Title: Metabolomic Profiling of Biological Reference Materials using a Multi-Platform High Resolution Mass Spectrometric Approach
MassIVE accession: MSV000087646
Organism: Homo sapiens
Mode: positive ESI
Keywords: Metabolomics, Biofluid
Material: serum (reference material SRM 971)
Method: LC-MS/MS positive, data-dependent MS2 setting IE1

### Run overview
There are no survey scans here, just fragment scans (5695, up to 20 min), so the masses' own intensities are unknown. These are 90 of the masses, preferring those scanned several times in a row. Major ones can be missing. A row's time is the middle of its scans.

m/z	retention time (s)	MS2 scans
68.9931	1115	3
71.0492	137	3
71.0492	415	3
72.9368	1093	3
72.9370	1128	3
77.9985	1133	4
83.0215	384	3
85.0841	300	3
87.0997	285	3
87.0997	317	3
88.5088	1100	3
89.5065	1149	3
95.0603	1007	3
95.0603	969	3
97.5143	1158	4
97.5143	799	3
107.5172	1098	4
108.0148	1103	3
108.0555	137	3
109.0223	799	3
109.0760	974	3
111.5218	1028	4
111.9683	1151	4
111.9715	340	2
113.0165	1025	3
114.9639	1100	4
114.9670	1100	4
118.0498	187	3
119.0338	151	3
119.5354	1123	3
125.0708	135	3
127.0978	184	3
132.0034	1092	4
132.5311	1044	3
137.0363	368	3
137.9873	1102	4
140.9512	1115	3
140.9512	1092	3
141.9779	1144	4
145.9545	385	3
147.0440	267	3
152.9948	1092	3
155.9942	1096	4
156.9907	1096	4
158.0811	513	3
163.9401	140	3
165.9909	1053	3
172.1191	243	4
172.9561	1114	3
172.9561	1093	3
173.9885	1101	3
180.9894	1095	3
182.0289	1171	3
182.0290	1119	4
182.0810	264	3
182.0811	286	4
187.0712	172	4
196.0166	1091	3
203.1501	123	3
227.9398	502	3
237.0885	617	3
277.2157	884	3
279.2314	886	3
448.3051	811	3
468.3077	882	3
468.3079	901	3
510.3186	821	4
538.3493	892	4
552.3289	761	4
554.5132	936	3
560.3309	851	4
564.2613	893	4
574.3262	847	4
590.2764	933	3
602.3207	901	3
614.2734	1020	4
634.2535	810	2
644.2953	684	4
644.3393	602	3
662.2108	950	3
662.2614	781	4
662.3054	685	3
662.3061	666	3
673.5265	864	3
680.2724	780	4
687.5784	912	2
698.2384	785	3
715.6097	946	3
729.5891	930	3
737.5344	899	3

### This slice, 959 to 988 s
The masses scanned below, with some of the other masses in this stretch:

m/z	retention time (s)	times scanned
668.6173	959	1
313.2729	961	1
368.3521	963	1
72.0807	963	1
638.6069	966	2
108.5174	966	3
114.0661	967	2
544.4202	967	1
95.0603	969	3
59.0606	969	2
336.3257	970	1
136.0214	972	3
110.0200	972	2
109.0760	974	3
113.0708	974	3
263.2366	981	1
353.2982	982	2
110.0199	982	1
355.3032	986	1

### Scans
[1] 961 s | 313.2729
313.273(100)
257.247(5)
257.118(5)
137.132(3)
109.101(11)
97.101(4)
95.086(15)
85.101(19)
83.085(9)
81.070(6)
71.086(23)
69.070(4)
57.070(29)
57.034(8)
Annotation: Probably MG 16:0, C19H38O4, as [M+H-H2O]+.

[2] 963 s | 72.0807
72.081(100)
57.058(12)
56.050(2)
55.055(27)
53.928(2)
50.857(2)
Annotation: Precursor loses NH3 to 55.055. Likely formula C4H9N ([M+H]+, ion C4H10N+).

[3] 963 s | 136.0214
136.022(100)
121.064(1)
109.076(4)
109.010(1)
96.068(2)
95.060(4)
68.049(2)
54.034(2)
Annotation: Precursor loses HCN to 109.010. Best ion formula, uncertain: C7H6NS+.

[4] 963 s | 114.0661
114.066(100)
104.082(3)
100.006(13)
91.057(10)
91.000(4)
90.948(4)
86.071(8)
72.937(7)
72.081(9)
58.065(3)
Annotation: Precursor loses CO to 86.071. The ion is C4H8N3O+. This scan alone may not settle the call.

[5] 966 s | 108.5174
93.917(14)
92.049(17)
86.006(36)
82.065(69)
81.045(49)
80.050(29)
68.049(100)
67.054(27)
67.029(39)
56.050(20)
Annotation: No confident formula. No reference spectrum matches.

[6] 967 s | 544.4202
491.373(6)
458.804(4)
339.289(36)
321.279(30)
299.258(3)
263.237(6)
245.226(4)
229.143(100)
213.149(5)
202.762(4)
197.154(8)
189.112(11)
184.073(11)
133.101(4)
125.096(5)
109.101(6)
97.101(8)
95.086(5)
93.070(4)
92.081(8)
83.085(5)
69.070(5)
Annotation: Likely formula C30H54O7 ([M+NH4]+, ion C30H58NO7+). Class: Fatty Acyls.

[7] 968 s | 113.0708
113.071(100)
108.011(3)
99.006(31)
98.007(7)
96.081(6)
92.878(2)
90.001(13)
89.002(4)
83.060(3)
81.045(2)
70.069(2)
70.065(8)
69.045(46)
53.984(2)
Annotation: Precursor loses HNCO to 70.065. Likely formula C5H8N2O ([M+H]+, ion C5H9N2O+).

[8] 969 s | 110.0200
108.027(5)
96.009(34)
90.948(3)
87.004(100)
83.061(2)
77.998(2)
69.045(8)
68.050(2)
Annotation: Likely inorganic or metal-containing ion. This scan alone may not settle the call.

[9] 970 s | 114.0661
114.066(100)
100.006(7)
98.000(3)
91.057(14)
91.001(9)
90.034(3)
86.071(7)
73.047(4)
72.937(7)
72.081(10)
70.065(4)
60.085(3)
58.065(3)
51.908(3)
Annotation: Precursor loses CO to 86.071. The ion is C4H8N3O+. This scan alone may not settle the call.

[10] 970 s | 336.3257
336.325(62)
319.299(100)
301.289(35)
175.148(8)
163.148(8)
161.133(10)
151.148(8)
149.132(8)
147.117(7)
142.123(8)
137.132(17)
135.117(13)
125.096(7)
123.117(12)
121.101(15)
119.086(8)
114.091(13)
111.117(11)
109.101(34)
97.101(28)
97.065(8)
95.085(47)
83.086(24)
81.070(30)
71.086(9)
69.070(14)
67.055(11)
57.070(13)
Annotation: Precursor loses NH3 to 319.299, H2O + NH3 to 301.289. A weak lead: FA 22:2 amide, C22H41NO, [M+H]+.

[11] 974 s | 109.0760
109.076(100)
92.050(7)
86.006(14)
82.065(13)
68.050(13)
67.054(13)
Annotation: Precursor loses NH3 to 92.050, HCN to 82.065. The ion is C6H9N2+.

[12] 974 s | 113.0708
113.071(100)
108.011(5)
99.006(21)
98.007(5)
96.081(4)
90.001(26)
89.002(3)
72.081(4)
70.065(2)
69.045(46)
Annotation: Likely formula C5H8N2O ([M+H]+, ion C5H9N2O+).

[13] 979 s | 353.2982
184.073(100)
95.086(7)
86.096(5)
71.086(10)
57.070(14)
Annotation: Small ions: 95.086 C7H11+, 86.096 C5H12N+, 71.086 C5H11+, 57.070 C4H9+. No confident formula. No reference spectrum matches.

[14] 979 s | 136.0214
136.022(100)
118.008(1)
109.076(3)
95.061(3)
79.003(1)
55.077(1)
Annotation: Best ion formula, uncertain: C7H6NS+.

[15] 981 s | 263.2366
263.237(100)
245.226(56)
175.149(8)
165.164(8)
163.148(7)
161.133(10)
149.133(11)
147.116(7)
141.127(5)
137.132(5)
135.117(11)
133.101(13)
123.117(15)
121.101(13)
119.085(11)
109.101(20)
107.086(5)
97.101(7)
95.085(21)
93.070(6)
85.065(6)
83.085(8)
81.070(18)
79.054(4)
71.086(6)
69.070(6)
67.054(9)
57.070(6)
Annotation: Precursor loses H2O to 245.226. A weak lead: FA 18:2, C18H32O2, [M+H-H2O]+.

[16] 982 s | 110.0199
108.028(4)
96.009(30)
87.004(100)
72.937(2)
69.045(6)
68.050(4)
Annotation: Likely inorganic or metal-containing ion. This scan alone may not settle the call.

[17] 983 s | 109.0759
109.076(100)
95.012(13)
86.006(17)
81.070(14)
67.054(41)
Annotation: Likely formula C6H8N2 ([M+H]+, ion C6H9N2+).

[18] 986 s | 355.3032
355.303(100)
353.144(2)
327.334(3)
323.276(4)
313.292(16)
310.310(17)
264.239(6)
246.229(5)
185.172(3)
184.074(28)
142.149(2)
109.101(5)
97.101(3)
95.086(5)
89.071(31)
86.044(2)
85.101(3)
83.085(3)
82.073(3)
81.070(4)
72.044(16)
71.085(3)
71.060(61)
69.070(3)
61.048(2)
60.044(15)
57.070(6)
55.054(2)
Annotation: Precursor loses C2H2O to 313.292. Small ions: 89.071 C3H9N2O+, 72.044 C3H6NO+, 71.060 C3H7N2+, 60.044 C2H6NO+, 57.070 C4H9+. No confident formula. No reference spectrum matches.

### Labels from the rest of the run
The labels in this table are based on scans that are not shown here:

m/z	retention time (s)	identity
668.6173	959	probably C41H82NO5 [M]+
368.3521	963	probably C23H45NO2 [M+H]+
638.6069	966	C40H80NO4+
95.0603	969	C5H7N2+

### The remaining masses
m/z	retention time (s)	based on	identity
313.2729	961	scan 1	likely MG 16:0, C19H38O4 [M+H-H2O]+
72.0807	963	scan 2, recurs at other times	probably C4H9N [M+H]+ (perhaps background, or a peak's tail)
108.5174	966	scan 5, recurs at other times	not assigned (perhaps background, or a peak's tail)
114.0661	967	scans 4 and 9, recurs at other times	probably C4H8N3O+ (perhaps background, or a peak's tail)
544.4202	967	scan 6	probably C30H54O7 [M+NH4]+
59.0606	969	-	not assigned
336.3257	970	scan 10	tentatively FA 22:2 amide, C22H41NO [M+H]+, usually a lab contaminant
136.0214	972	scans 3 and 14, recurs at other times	tentatively C7H6NS+ (perhaps background, or a peak's tail)
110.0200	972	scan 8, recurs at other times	probably an inorganic or metal-containing ion (perhaps background, or a peak's tail)
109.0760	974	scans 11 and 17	probably C6H8N2 [M+H]+
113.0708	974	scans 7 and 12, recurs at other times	probably C5H8N2O [M+H]+ (perhaps background, or a peak's tail)
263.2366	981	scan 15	tentatively FA 18:2, C18H32O2 [M+H-H2O]+
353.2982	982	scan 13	not assigned
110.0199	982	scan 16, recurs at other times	probably an inorganic or metal-containing ion (perhaps background, or a peak's tail)
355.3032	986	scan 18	not assigned